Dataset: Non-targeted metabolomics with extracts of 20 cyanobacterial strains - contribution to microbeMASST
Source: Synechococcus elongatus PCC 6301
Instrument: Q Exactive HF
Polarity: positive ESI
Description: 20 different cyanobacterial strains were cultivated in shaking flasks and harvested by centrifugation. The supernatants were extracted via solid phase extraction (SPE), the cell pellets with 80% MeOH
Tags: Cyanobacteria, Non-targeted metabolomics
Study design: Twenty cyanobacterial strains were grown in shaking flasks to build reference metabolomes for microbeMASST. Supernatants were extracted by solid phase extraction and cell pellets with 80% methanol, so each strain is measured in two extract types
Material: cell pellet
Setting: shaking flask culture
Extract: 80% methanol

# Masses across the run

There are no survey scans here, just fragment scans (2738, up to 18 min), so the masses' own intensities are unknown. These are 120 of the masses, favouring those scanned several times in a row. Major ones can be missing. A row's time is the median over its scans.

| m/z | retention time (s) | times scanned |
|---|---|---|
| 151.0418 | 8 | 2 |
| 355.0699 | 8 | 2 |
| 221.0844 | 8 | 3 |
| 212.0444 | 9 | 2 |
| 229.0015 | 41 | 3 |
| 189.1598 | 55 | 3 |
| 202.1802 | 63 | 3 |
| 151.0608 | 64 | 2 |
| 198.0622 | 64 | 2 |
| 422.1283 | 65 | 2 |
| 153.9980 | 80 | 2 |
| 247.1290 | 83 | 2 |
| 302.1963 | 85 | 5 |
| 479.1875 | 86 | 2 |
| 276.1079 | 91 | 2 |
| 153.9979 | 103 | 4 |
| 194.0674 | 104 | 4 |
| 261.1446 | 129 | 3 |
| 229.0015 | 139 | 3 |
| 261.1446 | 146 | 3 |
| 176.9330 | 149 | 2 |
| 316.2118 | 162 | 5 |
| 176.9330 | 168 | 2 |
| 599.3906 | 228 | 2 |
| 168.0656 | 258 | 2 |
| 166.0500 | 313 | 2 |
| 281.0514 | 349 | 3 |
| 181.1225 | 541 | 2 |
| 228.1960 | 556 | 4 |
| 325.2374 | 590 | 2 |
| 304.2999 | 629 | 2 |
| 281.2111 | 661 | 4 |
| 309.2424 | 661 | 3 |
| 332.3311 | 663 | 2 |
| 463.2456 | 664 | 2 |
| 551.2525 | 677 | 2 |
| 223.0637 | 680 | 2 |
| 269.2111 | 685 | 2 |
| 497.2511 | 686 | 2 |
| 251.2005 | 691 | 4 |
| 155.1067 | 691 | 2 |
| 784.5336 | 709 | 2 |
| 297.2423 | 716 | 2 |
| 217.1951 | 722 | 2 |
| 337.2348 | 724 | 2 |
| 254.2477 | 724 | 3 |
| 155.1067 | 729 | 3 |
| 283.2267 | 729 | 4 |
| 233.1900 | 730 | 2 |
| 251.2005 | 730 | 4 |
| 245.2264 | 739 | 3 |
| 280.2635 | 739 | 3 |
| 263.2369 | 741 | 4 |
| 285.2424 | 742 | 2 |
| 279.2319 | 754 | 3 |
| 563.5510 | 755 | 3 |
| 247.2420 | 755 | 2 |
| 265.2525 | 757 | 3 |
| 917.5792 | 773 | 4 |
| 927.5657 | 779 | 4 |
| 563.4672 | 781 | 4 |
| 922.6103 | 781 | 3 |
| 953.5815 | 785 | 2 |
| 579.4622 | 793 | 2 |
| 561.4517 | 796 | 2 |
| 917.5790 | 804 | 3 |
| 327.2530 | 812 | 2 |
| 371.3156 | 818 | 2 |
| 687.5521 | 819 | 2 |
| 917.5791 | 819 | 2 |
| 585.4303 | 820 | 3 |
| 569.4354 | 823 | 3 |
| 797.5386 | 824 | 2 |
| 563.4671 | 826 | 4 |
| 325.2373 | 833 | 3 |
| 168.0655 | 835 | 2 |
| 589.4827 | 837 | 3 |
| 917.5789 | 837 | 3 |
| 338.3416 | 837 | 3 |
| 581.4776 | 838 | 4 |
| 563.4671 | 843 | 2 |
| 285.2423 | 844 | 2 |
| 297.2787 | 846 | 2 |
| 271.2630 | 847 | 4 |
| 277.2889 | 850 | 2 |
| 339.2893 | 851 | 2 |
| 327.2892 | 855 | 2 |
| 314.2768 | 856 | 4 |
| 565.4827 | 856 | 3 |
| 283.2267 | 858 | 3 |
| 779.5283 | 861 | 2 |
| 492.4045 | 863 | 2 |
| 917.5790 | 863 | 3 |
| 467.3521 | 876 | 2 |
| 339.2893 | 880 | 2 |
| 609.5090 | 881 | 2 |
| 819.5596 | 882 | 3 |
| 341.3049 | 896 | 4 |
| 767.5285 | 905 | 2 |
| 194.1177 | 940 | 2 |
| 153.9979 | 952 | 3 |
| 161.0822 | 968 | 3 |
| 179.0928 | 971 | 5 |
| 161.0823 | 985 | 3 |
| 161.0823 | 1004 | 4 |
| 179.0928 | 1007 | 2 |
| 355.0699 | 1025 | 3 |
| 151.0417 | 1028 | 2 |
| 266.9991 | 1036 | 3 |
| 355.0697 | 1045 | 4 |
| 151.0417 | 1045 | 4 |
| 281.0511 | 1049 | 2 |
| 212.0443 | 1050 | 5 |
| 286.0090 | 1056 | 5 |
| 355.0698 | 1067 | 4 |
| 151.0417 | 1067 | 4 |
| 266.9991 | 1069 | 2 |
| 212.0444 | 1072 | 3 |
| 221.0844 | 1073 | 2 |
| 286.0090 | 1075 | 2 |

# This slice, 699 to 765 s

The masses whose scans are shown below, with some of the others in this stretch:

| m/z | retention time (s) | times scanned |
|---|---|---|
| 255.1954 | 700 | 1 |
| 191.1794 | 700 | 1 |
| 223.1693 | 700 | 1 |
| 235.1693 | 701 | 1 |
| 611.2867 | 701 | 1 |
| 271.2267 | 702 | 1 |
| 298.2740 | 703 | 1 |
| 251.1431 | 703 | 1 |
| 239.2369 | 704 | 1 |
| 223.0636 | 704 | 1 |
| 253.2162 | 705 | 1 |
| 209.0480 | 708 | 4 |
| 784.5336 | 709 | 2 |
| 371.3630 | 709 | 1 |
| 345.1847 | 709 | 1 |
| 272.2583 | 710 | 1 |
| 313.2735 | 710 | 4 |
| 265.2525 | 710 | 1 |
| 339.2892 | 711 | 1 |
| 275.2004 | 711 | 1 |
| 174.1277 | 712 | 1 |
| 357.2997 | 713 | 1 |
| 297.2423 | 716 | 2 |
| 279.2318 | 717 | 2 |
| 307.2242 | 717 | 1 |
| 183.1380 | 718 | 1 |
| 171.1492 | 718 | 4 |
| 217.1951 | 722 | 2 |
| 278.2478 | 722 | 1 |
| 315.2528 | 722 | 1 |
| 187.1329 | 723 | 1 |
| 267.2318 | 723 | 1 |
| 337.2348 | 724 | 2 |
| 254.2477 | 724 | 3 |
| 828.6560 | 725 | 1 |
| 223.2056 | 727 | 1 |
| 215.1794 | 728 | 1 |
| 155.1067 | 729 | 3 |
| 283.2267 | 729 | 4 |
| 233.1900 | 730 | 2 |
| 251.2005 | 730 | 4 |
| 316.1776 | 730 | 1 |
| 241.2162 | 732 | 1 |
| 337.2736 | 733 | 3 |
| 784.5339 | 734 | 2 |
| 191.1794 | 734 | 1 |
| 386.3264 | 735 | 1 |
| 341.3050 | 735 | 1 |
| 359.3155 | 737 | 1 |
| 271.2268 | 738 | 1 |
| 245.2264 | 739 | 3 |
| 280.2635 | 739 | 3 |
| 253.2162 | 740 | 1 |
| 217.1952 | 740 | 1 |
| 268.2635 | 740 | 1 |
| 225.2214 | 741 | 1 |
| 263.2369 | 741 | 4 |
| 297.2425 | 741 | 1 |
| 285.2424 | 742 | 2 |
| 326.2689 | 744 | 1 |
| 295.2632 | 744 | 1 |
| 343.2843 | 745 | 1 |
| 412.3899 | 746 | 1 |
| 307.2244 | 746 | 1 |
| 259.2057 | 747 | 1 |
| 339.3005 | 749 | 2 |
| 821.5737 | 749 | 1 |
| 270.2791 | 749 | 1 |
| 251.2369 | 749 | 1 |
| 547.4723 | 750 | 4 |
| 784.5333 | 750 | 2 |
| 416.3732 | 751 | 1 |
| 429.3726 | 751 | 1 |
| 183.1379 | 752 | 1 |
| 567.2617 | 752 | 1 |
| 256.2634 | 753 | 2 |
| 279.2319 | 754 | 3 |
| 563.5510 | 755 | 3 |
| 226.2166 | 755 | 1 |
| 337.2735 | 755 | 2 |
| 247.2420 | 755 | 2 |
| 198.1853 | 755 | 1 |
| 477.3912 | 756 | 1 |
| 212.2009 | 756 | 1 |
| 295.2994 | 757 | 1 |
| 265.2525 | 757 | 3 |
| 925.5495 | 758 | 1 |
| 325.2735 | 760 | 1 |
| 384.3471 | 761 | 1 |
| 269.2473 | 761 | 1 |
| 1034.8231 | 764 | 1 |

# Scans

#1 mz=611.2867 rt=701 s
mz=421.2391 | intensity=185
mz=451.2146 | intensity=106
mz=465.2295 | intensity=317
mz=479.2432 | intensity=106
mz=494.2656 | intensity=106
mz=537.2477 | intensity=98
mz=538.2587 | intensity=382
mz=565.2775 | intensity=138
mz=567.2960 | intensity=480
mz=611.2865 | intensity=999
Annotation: Likely formula C35H38N4O6 ([M+H]+, ion C35H39N4O6+). Likely class: Tetrapyrroles and derivatives.
Possible structures for C35H38N4O6 [M+H]+ (probability):
- 0.06 CCC1=C(C)C2=NC1=CC1=NC(=C(CC(=O)OC)C3=NC(=CC4=NC(=C2)C(CC)=C4C)C(C)C3CCC(=O)O)C(C(=O)O)=C1C (in silico)
- 0.06 CCC1c2cc3[nH]c4c(c3C)C(=O)C(C(=O)O)c4c3nc(cc4[nH]c(cc(n2)C1C)c(C(C)=O)c4C)C(C)C3CCC(=O)OC
- 0.88 something else
Peak formulas, by exact mass:
- 611.2865: precursor
- 538.2587: C32H34N4O4+•
- 465.2295: C29H29N4O2+ (loss of C6H10O4)
- 451.2146: C28H27N4O2+ (loss of C7H12O4)

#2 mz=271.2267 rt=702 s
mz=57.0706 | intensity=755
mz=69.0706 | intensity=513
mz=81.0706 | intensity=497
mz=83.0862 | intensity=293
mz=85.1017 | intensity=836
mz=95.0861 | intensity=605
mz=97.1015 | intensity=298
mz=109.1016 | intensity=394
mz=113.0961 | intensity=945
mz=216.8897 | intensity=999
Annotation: Composition C16H31O3+; not identified further.
Peak formulas, by exact mass:
- 113.0961: C7H13O+ (loss of C9H18O2)
- 109.1016: C8H13+ (loss of C8H18O3)
- 97.1015: C7H13+ (loss of C9H18O3)
- 95.0861: C7H11+ (loss of C9H20O3)
- 85.1017: C6H13+ (loss of C10H18O3)
- 83.0862: C6H11+ (loss of C10H20O3)
- 81.0706: C6H9+ (loss of C10H22O3)
- 69.0706: C5H9+
- 57.0706: C4H9+

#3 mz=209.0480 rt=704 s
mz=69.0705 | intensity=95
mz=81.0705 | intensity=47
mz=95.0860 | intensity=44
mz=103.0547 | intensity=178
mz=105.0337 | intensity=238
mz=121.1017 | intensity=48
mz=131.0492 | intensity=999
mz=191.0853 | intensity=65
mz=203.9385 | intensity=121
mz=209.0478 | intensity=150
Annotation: Reads as inorganic or metal-containing ion. A better scan would help confirm this.

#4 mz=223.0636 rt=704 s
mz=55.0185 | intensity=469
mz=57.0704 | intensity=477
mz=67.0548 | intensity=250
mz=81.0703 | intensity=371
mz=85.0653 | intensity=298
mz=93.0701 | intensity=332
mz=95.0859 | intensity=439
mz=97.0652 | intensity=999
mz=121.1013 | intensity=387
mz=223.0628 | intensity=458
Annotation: Fragments with one fitting formula: 97.0652 C6H9O+, 95.0859 C7H11+, 93.0701 C7H9+, 85.0653 C5H9O+, 81.0703 C6H9+, 67.0548 C5H7+, 57.0704 C4H9+.

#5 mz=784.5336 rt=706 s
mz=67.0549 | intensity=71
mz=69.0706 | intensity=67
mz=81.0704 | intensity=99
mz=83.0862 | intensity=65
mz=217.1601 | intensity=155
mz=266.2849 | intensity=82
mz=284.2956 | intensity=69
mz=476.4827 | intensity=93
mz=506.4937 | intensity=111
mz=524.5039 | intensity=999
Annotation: A weak lead: PI-Cer 33:0;O3, C39H78NO12P, [M+H]+.
Peak formulas, by exact mass:
- 524.5039: C33H66NO3+
- 506.4937: C33H64NO2+
- 284.2956: C18H38NO+
- 266.2849: C18H36N+
- 217.1601: C15H21O+
- 83.0862: C6H11+
- 81.0704: C6H9+
- 69.0706: C5H9+
- 67.0549: C5H7+

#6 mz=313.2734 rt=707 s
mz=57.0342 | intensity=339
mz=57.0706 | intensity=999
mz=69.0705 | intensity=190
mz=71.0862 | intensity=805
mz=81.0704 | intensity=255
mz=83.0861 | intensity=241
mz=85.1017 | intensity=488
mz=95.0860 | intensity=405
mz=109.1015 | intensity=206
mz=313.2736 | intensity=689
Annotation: Probably MG 16:0, C19H38O4, as [M+H-H2O]+.
Peak formulas, by exact mass:
- 313.2736: precursor
- 109.1015: C8H13+
- 95.0860: C7H11+
- 85.1017: C6H13+
- 83.0861: C6H11+
- 81.0704: C6H9+
- 71.0862: C5H11+
- 69.0705: C5H9+
- 57.0706: C4H9+
- 57.0342: C3H5O+

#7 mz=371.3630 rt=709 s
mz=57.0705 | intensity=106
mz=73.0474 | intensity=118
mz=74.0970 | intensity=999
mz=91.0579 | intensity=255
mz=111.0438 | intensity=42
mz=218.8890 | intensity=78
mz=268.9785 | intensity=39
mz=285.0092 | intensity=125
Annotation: Tentative composition C22H47N2O2+.
Peak formulas, by exact mass:
- 111.0438: C6H7O2+
- 74.0970: C4H12N+
- 57.0705: C4H9+

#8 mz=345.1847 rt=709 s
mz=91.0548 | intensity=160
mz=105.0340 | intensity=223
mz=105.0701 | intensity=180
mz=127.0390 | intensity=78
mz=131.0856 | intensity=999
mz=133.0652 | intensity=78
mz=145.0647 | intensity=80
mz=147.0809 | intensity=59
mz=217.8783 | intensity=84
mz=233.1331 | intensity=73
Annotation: Tentative composition C24H25O2+.
Peak formulas, by exact mass:
- 233.1331: C18H17+ (loss of C6H8O2)
- 147.0809: C10H11O+ (loss of C14H14O)
- 145.0647: C10H9O+
- 133.0652: C9H9O+
- 131.0856: C10H11+
- 105.0701: C8H9+
- 105.0340: C7H5O+
- 91.0548: C7H7+

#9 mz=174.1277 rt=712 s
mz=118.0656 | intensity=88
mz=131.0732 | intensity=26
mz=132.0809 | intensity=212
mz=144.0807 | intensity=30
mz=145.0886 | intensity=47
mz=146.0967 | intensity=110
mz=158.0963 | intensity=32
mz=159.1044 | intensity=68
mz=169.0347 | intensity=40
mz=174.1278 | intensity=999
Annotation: [M+H]+ of C12H15N, probably 2,2,4-Trimethyl-1,2-dihydroquinoline, CC1=CC(C)(C)Nc2ccccc21. Likely class: Quinolines and derivatives.
Possible structures for C12H15N [M+H]+ (probability):
- 0.86 2,2,4-Trimethyl-1,2-dihydroquinoline, CC1=CC(C)(C)Nc2ccccc21
- 0.14 something else
Peak formulas, by exact mass:
- 174.1278: precursor
- 159.1044: C11H13N+•
- 158.0963: C11H12N+ (loss of CH4)
- 146.0967: C10H12N+ (loss of C2H4)
- 145.0886: C10H11N+•
- 144.0807: C10H10N+ (loss of C2H6)
- 132.0809: C9H10N+ (loss of C3H6)
- 131.0732: C9H9N+•
- 118.0656: C8H8N+ (loss of C4H8)

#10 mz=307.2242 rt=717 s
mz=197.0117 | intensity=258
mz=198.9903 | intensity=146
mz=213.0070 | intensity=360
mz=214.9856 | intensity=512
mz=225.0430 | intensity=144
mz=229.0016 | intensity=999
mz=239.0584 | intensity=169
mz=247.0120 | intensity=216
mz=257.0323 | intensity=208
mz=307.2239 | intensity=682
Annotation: Composition C17H32NaO3+; not identified further. This ion alone may not settle the call. Some main peaks are unassigned, so the spectrum may be mixed.

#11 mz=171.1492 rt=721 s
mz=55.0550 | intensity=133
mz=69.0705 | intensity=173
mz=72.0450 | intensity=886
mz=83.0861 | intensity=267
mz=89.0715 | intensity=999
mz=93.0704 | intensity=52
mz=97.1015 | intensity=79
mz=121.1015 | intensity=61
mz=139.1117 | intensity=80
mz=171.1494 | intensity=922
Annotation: [M+H]+ of C9H18N2O; a weak lead is 3-Cyclohexyl-1,1-dimethylurea, CN(C)C(=O)NC1CCCCC1 or something close to it.
Possible structures for C9H18N2O [M+H]+ (probability):
- 0.30 3-Cyclohexyl-1,1-dimethylurea, CN(C)C(=O)NC1CCCCC1
- 0.70 something else
Peak formulas, by exact mass:
- 171.1494: precursor
- 97.1015: C7H13+ (loss of C2H6N2O)
- 93.0704: C7H9+
- 89.0715: C3H9N2O+ (loss of C6H10)
- 83.0861: C6H11+ (loss of C3H8N2O)
- 72.0450: C3H6NO+ (loss of C6H13N)
- 69.0705: C5H9+ (loss of C4H10N2O)
- 55.0550: C4H7+ (loss of C5H12N2O)

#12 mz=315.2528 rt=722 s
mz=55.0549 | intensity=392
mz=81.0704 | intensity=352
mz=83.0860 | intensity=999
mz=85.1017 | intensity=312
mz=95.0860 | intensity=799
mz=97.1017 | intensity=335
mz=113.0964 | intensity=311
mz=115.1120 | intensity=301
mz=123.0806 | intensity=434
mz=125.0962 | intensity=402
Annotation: Likely formula C18H34O4 ([M+H]+, ion C18H35O4+).
Peak formulas, by exact mass:
- 125.0962: C8H13O+ (loss of C10H22O3)
- 123.0806: C8H11O+
- 115.1120: C7H15O+
- 113.0964: C7H13O+
- 97.1017: C7H13+
- 95.0860: C7H11+
- 85.1017: C6H13+
- 83.0860: C6H11+
- 81.0704: C6H9+
- 55.0549: C4H7+

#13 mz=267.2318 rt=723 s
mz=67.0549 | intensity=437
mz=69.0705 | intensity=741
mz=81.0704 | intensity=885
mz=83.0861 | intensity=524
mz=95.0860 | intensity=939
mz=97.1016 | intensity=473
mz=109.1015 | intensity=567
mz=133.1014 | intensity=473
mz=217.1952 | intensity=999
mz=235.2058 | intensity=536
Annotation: A weak lead: FA 16:1;O methyl ester, C17H32O3, [M+H-H2O]+.
Peak formulas, by exact mass:
- 235.2058: C16H27O+ (loss of CH4O)
- 217.1952: C16H25+
- 133.1014: C10H13+
- 109.1015: C8H13+ (loss of C9H18O2)
- 97.1016: C7H13+ (loss of C10H18O2)
- 95.0860: C7H11+ (loss of C10H20O2)
- 83.0861: C6H11+ (loss of C11H20O2)
- 81.0704: C6H9+ (loss of C11H22O2)
- 69.0705: C5H9+ (loss of C12H22O2)
- 67.0549: C5H7+

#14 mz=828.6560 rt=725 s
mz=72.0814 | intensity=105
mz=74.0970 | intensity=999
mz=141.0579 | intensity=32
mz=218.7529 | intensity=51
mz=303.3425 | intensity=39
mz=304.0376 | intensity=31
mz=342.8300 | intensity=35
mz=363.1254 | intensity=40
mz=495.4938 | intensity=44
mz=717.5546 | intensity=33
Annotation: Fragments with one fitting formula: 74.0970 C4H12N+, 72.0814 C4H10N+.

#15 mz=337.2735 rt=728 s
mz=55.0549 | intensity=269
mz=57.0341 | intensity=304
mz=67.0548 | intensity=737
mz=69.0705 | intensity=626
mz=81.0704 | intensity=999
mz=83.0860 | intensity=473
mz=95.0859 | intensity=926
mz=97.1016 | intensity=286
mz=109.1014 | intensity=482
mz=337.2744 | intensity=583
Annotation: Probably MG 18:2, C21H38O4, as [M+H-H2O]+.
Peak formulas, by exact mass:
- 337.2744: precursor
- 109.1014: C8H13+
- 97.1016: C7H13+
- 95.0859: C7H11+
- 83.0860: C6H11+
- 81.0704: C6H9+
- 69.0705: C5H9+
- 67.0548: C5H7+
- 57.0341: C3H5O+
- 55.0549: C4H7+

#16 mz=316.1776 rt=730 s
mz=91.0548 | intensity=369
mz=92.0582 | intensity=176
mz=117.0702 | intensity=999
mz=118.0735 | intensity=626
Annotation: Fragments with one fitting formula: 117.0702 C9H9+, 91.0548 C7H7+. Often a marker: 91.0548 (benzyl or tropylium); isomers are possible.

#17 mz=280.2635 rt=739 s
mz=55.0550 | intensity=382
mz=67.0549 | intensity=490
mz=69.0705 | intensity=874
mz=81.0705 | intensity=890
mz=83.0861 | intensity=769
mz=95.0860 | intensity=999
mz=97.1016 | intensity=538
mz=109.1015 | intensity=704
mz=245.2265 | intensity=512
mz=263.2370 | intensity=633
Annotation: A weak lead: FA 18:2 amide, C18H33NO, [M+H]+.
Peak formulas, by exact mass:
- 263.2370: C18H31O+ (loss of NH3)
- 245.2265: C18H29+ (loss of H2O + NH3)
- 109.1015: C8H13+ (loss of C10H21NO)
- 97.1016: C7H13+ (loss of C11H21NO)
- 95.0860: C7H11+ (loss of C11H23NO)
- 83.0861: C6H11+ (loss of C12H23NO)
- 81.0705: C6H9+ (loss of C12H25NO)
- 69.0705: C5H9+
- 67.0549: C5H7+
- 55.0550: C4H7+

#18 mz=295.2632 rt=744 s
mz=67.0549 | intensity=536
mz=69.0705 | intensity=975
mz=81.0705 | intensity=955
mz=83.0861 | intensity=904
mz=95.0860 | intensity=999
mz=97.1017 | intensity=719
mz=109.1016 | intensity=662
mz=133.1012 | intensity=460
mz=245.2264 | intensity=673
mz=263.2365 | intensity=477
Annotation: A weak lead: FA 18:1;O methyl ester, C19H36O3, [M+H-H2O]+.
Peak formulas, by exact mass:
- 245.2264: C18H29+
- 133.1012: C10H13+
- 109.1016: C8H13+ (loss of C11H22O2)
- 97.1017: C7H13+ (loss of C12H22O2)
- 95.0860: C7H11+
- 83.0861: C6H11+
- 81.0705: C6H9+
- 69.0705: C5H9+
- 67.0549: C5H7+

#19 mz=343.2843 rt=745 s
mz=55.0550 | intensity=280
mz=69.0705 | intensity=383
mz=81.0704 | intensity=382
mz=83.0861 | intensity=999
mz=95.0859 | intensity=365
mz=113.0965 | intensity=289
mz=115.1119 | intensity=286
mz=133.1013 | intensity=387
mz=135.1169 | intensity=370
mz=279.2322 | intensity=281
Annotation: Likely formula C20H38O4 ([M+H]+, ion C20H39O4+).
Peak formulas, by exact mass:
- 279.2322: C18H31O2+
- 135.1169: C10H15+
- 133.1013: C10H13+
- 115.1119: C7H15O+
- 113.0965: C7H13O+
- 95.0859: C7H11+
- 83.0861: C6H11+
- 81.0704: C6H9+
- 69.0705: C5H9+
- 55.0550: C4H7+

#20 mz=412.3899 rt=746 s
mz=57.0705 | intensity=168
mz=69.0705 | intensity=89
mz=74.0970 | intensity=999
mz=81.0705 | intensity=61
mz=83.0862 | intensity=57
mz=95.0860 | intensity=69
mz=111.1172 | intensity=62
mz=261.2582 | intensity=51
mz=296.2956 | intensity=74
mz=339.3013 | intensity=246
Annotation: Formula candidates: C24H50N3O2+, score 0.60. Top candidate: [M+H]+ of C24H49N3O2. Under C24H50N3O2+: assigned product ions: 339.3013 C20H39N2O2+, 296.2956 C19H38NO+, 111.1172 C8H15+, 95.0860 C7H11+, 83.0862 C6H11+, 81.0705 C6H9+, 74.0970 C4H12N+, 69.0705 C5H9+, 57.0705 C4H9+.

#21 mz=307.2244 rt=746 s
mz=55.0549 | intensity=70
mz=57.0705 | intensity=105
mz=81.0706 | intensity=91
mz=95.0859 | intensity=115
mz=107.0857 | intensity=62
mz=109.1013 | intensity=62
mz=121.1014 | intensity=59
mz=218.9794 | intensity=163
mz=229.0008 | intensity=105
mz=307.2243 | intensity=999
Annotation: Likely formula C17H32O3 ([M+Na]+, ion C17H32NaO3+). This ion alone may not settle the call.
Peak formulas, by exact mass:
- 307.2243: precursor
- 121.1014: C9H13+
- 109.1013: C8H13+ (loss of C9H19NaO3)
- 107.0857: C8H11+
- 95.0859: C7H11+
- 81.0706: C6H9+
- 57.0705: C4H9+
- 55.0549: C4H7+

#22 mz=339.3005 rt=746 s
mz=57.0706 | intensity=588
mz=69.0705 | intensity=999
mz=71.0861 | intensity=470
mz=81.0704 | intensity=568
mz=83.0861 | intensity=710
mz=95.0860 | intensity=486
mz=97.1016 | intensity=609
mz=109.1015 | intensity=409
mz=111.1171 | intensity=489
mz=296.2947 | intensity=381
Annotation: Tentative composition C20H39N2O2+.
Peak formulas, by exact mass:
- 111.1171: C8H15+
- 109.1015: C8H13+
- 97.1016: C7H13+
- 95.0860: C7H11+
- 83.0861: C6H11+
- 81.0704: C6H9+
- 71.0861: C5H11+
- 69.0705: C5H9+
- 57.0706: C4H9+

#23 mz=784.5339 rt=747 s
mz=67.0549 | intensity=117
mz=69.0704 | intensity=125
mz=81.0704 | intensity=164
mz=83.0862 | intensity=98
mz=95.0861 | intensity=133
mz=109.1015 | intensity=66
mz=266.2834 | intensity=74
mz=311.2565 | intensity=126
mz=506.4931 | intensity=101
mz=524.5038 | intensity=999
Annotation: Composition C39H79NO12P+; not identified further.

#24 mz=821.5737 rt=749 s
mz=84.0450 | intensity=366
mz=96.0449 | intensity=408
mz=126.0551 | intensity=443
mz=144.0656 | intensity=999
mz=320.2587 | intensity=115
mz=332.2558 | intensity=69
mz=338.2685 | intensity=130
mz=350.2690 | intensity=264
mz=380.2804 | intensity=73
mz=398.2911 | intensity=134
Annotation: Fragments with one fitting formula: 144.0656 C6H10NO3+, 126.0551 C6H8NO2+, 96.0449 C5H6NO+, 84.0450 C4H6NO+. Often a marker: 84.0450 (glutamate or glutamine fragment); isomers are possible.

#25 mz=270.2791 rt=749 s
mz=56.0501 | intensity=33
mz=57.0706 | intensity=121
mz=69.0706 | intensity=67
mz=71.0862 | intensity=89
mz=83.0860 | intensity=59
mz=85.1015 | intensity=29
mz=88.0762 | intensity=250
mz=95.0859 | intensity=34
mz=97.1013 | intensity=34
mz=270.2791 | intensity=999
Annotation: [M+H]+ of C17H35NO; a weak lead is Heptadecanamide, CCCCCCCCCCCCCCCCC(N)=O or something close to it.
Peak formulas, by exact mass:
- 270.2791: precursor
- 97.1013: C7H13+ (loss of C10H23NO)
- 95.0859: C7H11+
- 88.0762: C4H10NO+ (loss of C13H26)
- 85.1015: C6H13+ (loss of C11H23NO)
- 83.0860: C6H11+ (loss of C11H25NO)
- 71.0862: C5H11+ (loss of C12H25NO)
- 69.0706: C5H9+
- 57.0706: C4H9+
- 56.0501: C3H6N+

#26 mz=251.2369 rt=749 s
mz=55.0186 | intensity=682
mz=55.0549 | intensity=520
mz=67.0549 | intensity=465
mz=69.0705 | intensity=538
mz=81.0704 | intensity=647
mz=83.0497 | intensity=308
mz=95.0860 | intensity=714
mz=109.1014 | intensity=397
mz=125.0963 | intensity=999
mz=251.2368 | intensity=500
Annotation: Composition C17H31O+; not identified further.
Peak formulas, by exact mass:
- 251.2368: precursor
- 125.0963: C8H13O+ (loss of C9H18)
- 109.1014: C8H13+ (loss of C9H18O)
- 95.0860: C7H11+ (loss of C10H20O)
- 83.0497: C5H7O+ (loss of C12H24)
- 81.0704: C6H9+ (loss of C11H22O)
- 69.0705: C5H9+ (loss of C12H22O)
- 67.0549: C5H7+ (loss of C12H24O)
- 55.0549: C4H7+ (loss of C13H24O)
- 55.0186: C3H3O+ (loss of C14H28)

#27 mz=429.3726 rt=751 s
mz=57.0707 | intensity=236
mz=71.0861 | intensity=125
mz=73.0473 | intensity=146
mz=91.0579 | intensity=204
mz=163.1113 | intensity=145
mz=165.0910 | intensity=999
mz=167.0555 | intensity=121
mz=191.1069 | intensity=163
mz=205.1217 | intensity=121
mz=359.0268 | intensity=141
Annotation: Tentative composition C29H49O2+.
Possible structures (probability):
- 0.14 Cc1c(C)c2c(c(C)c1O)C=CC(C)(CCCC(C)CCCC(C)CCCC(C)C)O2 as [M+H]+
- 0.09 Cc1c(C)c2c(c(C)c1O)CCC(C)(CCCC(C)CCCC(C)CCCC(C)(C)O)O2 as [M+H-H2O]+
- 0.77 something else
Peak formulas, by exact mass:
- 191.1069: C12H15O2+
- 165.0910: C10H13O2+
- 163.1113: C11H15O+
- 71.0861: C5H11+
- 57.0707: C4H9+

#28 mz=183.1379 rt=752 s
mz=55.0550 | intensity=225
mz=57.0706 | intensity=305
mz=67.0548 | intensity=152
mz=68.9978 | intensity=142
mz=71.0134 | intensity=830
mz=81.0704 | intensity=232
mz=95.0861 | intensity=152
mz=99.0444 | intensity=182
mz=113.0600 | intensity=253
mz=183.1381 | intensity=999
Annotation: Composition C11H19O2+; not identified further.
Peak formulas, by exact mass:
- 183.1381: precursor
- 113.0600: C6H9O2+ (loss of C5H10)
- 99.0444: C5H7O2+ (loss of C6H12)
- 95.0861: C7H11+ (loss of C4H8O2)
- 81.0704: C6H9+ (loss of C5H10O2)
- 71.0134: C3H3O2+ (loss of C8H16)
- 68.9978: C3HO2+ (loss of C8H18)
- 67.0548: C5H7+ (loss of C6H12O2)
- 57.0706: C4H9+ (loss of C7H10O2)
- 55.0550: C4H7+ (loss of C7H12O2)

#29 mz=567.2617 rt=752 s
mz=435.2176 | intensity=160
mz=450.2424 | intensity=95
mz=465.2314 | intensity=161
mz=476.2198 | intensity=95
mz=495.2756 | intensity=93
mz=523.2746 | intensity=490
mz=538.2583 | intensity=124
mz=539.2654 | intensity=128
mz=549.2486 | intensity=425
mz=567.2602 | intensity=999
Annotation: Likely formula C33H34N4O5 ([M+H]+, ion C33H35N4O5+).

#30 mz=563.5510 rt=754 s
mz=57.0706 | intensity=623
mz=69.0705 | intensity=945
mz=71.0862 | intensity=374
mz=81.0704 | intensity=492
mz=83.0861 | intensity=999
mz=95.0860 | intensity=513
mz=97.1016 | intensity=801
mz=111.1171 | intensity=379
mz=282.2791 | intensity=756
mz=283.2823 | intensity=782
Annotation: Composition C36H71N2O2+; not identified further. Likely class: Fatty Acyls.
Peak formulas, by exact mass:
- 111.1171: C8H15+
- 97.1016: C7H13+
- 95.0860: C7H11+
- 83.0861: C6H11+
- 81.0704: C6H9+
- 71.0862: C5H11+
- 69.0705: C5H9+
- 57.0706: C4H9+

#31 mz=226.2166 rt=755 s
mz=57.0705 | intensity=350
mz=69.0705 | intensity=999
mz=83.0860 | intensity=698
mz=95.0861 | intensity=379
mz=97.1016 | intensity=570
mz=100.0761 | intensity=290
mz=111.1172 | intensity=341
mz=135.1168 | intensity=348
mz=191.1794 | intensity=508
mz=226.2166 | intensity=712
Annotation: Composition C14H28NO+; not identified further. Likely class: Fatty Acyls.
Peak formulas, by exact mass:
- 226.2166: precursor
- 191.1794: C14H23+ (loss of H2O + NH3)
- 111.1172: C8H15+ (loss of C6H13NO)
- 100.0761: C5H10NO+ (loss of C9H18)
- 97.1016: C7H13+ (loss of C7H15NO)
- 95.0861: C7H11+ (loss of C7H17NO)
- 83.0860: C6H11+ (loss of C8H17NO)
- 69.0705: C5H9+ (loss of C9H19NO)
- 57.0705: C4H9+ (loss of C10H19NO)

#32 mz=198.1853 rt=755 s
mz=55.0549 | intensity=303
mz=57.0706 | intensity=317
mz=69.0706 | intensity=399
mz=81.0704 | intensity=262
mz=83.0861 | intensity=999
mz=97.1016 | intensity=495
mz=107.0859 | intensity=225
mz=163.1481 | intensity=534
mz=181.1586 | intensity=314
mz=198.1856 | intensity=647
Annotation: Composition C12H24NO+; not identified further. Likely class: Fatty Acyls.
Possible structures for C12H25NO2 [M+H-H2O]+ (probability):
- 0.07 3-hydroxydodecanamide, CCCCCCCCCC(O)CC(N)=O
- 0.03 CCCCCCC(O)CCCCC(N)=O (in silico)
- 0.90 something else
Peak formulas, by exact mass:
- 198.1856: precursor
- 181.1586: C12H21O+ (loss of NH3)
- 163.1481: C12H19+ (loss of H2O + NH3)
- 107.0859: C8H11+
- 97.1016: C7H13+ (loss of C5H11NO)
- 83.0861: C6H11+ (loss of C6H13NO)
- 81.0704: C6H9+ (loss of C6H15NO)
- 69.0706: C5H9+ (loss of C7H15NO)
- 57.0706: C4H9+ (loss of C8H15NO)
- 55.0549: C4H7+ (loss of C8H17NO)

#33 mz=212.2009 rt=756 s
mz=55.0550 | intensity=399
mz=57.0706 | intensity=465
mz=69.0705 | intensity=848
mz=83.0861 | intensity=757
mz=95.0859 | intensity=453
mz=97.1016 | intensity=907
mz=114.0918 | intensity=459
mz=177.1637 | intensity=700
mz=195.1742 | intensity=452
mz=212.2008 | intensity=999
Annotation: Composition C13H26NO+; not identified further.
Peak formulas, by exact mass:
- 212.2008: precursor
- 195.1742: C13H23O+ (loss of NH3)
- 177.1637: C13H21+ (loss of H2O + NH3)
- 114.0918: C6H12NO+ (loss of C7H14)
- 97.1016: C7H13+ (loss of C6H13NO)
- 95.0859: C7H11+ (loss of C6H15NO)
- 83.0861: C6H11+ (loss of C7H15NO)
- 69.0705: C5H9+ (loss of C8H17NO)
- 57.0706: C4H9+ (loss of C9H17NO)
- 55.0550: C4H7+ (loss of C9H19NO)

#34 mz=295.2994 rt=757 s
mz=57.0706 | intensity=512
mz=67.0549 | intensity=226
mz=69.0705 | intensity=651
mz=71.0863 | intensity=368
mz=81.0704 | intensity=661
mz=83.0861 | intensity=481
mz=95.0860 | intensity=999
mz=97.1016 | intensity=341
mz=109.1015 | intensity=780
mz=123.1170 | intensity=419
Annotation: Composition C20H39O+; not identified further.
Peak formulas, by exact mass:
- 123.1170: C9H15+ (loss of C11H24O)
- 109.1015: C8H13+ (loss of C12H26O)
- 97.1016: C7H13+ (loss of C13H26O)
- 95.0860: C7H11+
- 83.0861: C6H11+
- 81.0704: C6H9+
- 71.0863: C5H11+
- 69.0705: C5H9+
- 67.0549: C5H7+
- 57.0706: C4H9+

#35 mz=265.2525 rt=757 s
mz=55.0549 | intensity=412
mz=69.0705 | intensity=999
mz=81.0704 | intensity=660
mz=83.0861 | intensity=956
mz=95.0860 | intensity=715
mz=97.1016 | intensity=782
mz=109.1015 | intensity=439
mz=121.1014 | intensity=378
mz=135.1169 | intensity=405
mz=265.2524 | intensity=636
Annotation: Composition C18H33O+; not identified further. Likely class: Fatty Acyls.
Peak formulas, by exact mass:
- 265.2524: precursor
- 135.1169: C10H15+ (loss of C8H18O)
- 121.1014: C9H13+ (loss of C9H20O)
- 109.1015: C8H13+ (loss of C10H20O)
- 97.1016: C7H13+ (loss of C11H20O)
- 95.0860: C7H11+ (loss of C11H22O)
- 83.0861: C6H11+ (loss of C12H22O)
- 81.0704: C6H9+ (loss of C12H24O)
- 69.0705: C5H9+ (loss of C13H24O)
- 55.0549: C4H7+

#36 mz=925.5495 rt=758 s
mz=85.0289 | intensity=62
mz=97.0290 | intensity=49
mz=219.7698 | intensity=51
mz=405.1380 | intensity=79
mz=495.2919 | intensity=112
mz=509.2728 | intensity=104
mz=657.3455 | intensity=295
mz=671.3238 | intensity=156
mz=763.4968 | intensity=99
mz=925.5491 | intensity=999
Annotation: Fragments with one fitting formula: 97.0290 C5H5O2+, 85.0289 C4H5O2+.

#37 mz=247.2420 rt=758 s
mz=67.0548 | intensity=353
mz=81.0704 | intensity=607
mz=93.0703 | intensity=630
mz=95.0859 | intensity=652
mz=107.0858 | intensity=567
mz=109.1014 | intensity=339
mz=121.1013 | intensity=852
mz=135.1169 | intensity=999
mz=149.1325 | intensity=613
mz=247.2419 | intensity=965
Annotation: Composition C18H31+; not identified further.
Peak formulas, by exact mass:
- 247.2419: precursor
- 149.1325: C11H17+ (loss of C7H14)
- 135.1169: C10H15+ (loss of C8H16)
- 121.1013: C9H13+ (loss of C9H18)
- 109.1014: C8H13+ (loss of C10H18)
- 107.0858: C8H11+ (loss of C10H20)
- 95.0859: C7H11+ (loss of C11H20)
- 93.0703: C7H9+ (loss of C11H22)
- 81.0704: C6H9+ (loss of C12H22)
- 67.0548: C5H7+ (loss of C13H24)

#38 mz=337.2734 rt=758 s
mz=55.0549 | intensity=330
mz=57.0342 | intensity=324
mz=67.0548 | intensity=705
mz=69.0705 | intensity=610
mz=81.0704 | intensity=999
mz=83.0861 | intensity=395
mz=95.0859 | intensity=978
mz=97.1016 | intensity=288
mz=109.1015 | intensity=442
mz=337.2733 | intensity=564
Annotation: Composition C21H37O3+; not identified further.
Peak formulas, by exact mass:
- 337.2733: precursor
- 109.1015: C8H13+
- 97.1016: C7H13+
- 95.0859: C7H11+
- 83.0861: C6H11+
- 81.0704: C6H9+
- 69.0705: C5H9+
- 67.0548: C5H7+
- 57.0342: C3H5O+
- 55.0549: C4H7+

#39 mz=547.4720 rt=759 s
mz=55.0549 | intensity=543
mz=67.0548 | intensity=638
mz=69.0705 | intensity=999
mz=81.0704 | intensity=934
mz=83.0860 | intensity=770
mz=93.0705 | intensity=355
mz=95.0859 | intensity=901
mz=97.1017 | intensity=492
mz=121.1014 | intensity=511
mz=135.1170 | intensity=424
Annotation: Likely formula C35H64O5 ([M+H-H2O]+, ion C35H63O4+). Likely class: Glycerolipids.
Peak formulas, by exact mass:
- 135.1170: C10H15+
- 121.1014: C9H13+
- 97.1017: C7H13+
- 95.0859: C7H11+
- 93.0705: C7H9+
- 83.0860: C6H11+
- 81.0704: C6H9+
- 69.0705: C5H9+
- 67.0548: C5H7+
- 55.0549: C4H7+

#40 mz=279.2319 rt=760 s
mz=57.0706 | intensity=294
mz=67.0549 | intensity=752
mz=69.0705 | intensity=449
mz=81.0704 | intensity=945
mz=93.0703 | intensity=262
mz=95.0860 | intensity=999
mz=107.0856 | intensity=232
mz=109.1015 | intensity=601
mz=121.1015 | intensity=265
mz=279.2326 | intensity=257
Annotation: Composition C18H31O2+; not identified further. Likely class: Fatty Acyls.
Peak formulas, by exact mass:
- 279.2326: precursor
- 121.1015: C9H13+ (loss of C9H18O2)
- 109.1015: C8H13+ (loss of C10H18O2)
- 107.0856: C8H11+ (loss of C10H20O2)
- 95.0860: C7H11+ (loss of C11H20O2)
- 93.0703: C7H9+ (loss of C11H22O2)
- 81.0704: C6H9+ (loss of C12H22O2)
- 69.0705: C5H9+
- 67.0549: C5H7+
- 57.0706: C4H9+

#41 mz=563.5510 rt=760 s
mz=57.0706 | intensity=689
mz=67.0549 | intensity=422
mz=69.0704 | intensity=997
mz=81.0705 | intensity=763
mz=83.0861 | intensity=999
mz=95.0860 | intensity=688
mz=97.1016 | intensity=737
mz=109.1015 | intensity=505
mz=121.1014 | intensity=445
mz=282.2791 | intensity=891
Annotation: Composition C36H71N2O2+; not identified further. Likely class: Fatty Acyls.
Peak formulas, by exact mass:
- 282.2791: C18H36NO+
- 121.1014: C9H13+
- 109.1015: C8H13+
- 97.1016: C7H13+
- 95.0860: C7H11+
- 83.0861: C6H11+
- 81.0705: C6H9+
- 69.0704: C5H9+
- 67.0549: C5H7+
- 57.0706: C4H9+

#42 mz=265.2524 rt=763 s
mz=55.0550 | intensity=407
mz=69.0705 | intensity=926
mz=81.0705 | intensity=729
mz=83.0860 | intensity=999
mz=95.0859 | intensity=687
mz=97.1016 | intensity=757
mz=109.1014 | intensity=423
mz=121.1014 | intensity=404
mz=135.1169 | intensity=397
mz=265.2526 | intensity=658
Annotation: Composition C18H33O+; not identified further. Likely class: Fatty Acyls.
Peak formulas, by exact mass:
- 265.2526: precursor
- 135.1169: C10H15+ (loss of C8H18O)
- 121.1014: C9H13+ (loss of C9H20O)
- 109.1014: C8H13+ (loss of C10H20O)
- 97.1016: C7H13+ (loss of C11H20O)
- 95.0859: C7H11+ (loss of C11H22O)
- 83.0860: C6H11+ (loss of C12H22O)
- 81.0705: C6H9+ (loss of C12H24O)
- 69.0705: C5H9+ (loss of C13H24O)
- 55.0550: C4H7+

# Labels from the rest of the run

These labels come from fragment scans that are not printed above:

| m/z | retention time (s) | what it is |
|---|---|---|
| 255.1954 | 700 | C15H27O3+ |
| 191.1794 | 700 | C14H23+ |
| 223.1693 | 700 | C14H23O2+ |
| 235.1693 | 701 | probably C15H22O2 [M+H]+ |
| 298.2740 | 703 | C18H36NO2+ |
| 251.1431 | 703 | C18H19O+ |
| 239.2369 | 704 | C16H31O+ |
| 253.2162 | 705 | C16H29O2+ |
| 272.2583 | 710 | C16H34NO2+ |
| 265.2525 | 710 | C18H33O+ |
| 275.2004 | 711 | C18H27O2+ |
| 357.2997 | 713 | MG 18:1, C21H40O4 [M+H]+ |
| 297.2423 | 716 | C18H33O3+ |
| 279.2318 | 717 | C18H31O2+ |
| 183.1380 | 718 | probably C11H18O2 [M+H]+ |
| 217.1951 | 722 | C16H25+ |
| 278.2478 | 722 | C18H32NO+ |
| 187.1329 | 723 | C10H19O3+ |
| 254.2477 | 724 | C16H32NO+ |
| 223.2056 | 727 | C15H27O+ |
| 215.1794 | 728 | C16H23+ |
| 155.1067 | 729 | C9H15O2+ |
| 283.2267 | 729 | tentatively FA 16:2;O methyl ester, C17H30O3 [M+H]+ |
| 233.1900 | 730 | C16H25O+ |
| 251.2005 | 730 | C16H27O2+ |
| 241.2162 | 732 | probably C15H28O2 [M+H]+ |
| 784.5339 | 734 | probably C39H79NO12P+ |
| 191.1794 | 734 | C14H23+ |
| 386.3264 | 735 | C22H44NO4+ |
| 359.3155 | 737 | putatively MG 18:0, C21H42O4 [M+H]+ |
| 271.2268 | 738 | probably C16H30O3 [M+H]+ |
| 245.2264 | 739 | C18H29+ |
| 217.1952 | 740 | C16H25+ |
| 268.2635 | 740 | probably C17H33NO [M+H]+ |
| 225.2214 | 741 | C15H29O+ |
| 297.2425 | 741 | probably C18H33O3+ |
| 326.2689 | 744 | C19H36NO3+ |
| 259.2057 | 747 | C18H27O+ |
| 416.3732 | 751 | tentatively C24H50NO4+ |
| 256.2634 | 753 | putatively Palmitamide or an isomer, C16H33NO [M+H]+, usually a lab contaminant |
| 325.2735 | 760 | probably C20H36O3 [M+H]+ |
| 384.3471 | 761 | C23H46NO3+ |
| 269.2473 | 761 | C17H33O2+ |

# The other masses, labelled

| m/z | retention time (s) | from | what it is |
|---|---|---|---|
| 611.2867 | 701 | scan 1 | probably C35H38N4O6 [M+H]+ |
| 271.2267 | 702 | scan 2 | C16H31O3+ |
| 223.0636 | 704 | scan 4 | no label |
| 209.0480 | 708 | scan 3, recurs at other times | probably an inorganic or metal-containing ion (perhaps background, or a peak's tail) |
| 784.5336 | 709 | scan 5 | tentatively PI-Cer 33:0;O3, C39H78NO12P [M+H]+ |
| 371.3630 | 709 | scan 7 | tentatively C22H47N2O2+ |
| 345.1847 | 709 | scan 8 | tentatively C24H25O2+ |
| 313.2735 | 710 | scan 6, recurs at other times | likely MG 16:0, C19H38O4 [M+H-H2O]+ (perhaps background, or a peak's tail) |
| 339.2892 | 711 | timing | probably [M+H-H2O]+ of the molecule that gives 357.2997 (MG 18:1) |
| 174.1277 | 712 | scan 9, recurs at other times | likely 2,2,4-Trimethyl-1,2-dihydroquinoline, C12H15N [M+H]+, usually a lab contaminant (perhaps background, or a peak's tail) |
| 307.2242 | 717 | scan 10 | probably C17H32NaO3+ (the spectrum may be mixed) |
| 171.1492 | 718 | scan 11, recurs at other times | tentatively 3-Cyclohexyl-1,1-dimethylurea or an isomer, C9H18N2O [M+H]+ (perhaps background, or a peak's tail) |
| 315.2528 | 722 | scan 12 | probably C18H34O4 [M+H]+ |
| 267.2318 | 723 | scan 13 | tentatively FA 16:1;O methyl ester, C17H32O3 [M+H-H2O]+ |
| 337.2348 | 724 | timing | probably [M+Na]+ of the molecule that gives 315.2528 (C18H34O4) |
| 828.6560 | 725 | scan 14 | no label |
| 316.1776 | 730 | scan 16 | no label |
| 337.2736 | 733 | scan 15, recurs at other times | likely MG 18:2, C21H38O4 [M+H-H2O]+ (perhaps background, or a peak's tail) |
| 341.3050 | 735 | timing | probably [M+H-H2O]+ of the molecule that gives 359.3155 (putatively MG 18:0) |
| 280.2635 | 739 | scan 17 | tentatively FA 18:2 amide, C18H33NO [M+H]+ |
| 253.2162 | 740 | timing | probably [M+H-H2O]+ of the molecule that gives 271.2268 (C16H30O3) |
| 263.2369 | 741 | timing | probably [M+H-NH3]+ of the molecule that gives 280.2635 (tentatively FA 18:2 amide) |
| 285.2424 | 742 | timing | probably [M+H]+ of the molecule that gives 307.2244 (C17H32O3) |
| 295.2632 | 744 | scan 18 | tentatively FA 18:1;O methyl ester, C19H36O3 [M+H-H2O]+ |
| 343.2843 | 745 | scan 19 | probably C20H38O4 [M+H]+ |
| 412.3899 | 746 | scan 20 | no label |
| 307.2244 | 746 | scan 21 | probably C17H32O3 [M+Na]+ |
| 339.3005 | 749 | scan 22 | tentatively C20H39N2O2+ |
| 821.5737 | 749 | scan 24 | no label |
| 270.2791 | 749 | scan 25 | tentatively Heptadecanamide or an isomer, C17H35NO [M+H]+, usually a lab contaminant |
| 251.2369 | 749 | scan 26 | C17H31O+ |
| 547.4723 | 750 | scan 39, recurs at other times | probably C35H64O5 [M+H-H2O]+ (perhaps background, or a peak's tail) |
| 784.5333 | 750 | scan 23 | probably C39H79NO12P+ |
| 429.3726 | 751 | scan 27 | tentatively C29H49O2+ |
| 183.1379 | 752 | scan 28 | C11H19O2+ |
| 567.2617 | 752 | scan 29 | probably C33H34N4O5 [M+H]+ |
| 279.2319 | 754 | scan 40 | C18H31O2+ |
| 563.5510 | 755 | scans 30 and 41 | C36H71N2O2+ |
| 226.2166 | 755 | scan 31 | C14H28NO+ |
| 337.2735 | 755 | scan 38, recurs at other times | C21H37O3+ (perhaps background, or a peak's tail) |
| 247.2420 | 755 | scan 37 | C18H31+ |
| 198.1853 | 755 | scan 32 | C12H24NO+ |
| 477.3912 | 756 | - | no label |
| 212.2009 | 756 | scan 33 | C13H26NO+ |
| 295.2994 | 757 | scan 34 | C20H39O+ |
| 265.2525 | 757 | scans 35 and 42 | C18H33O+ |
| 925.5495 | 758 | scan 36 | no label |
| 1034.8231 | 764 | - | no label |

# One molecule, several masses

- At 713 s, 2 masses probably come from one molecule, MG 18:1 (C21H40O4): 357.2997 [M+H]+ and 339.2892 [M+H-H2O]+.
- At 722 s, 2 masses probably come from one molecule, C18H34O4: 315.2528 [M+H]+ and 337.2348 [M+Na]+.
- At 737 s, 2 masses probably come from one molecule, putatively MG 18:0 (C21H42O4): 359.3155 [M+H]+ and 341.3050 [M+H-H2O]+.
- At 738 s, 2 masses probably come from one molecule, C16H30O3: 271.2268 [M+H]+ and 253.2162 [M+H-H2O]+.
- At 739 s, 2 masses probably come from one molecule, tentatively FA 18:2 amide (C18H33NO): 280.2635 [M+H]+ and 263.2369 [M+H-NH3]+.
- At 746 s, 2 masses probably come from one molecule, C17H32O3: 307.2244 [M+Na]+ and 285.2424 [M+H]+.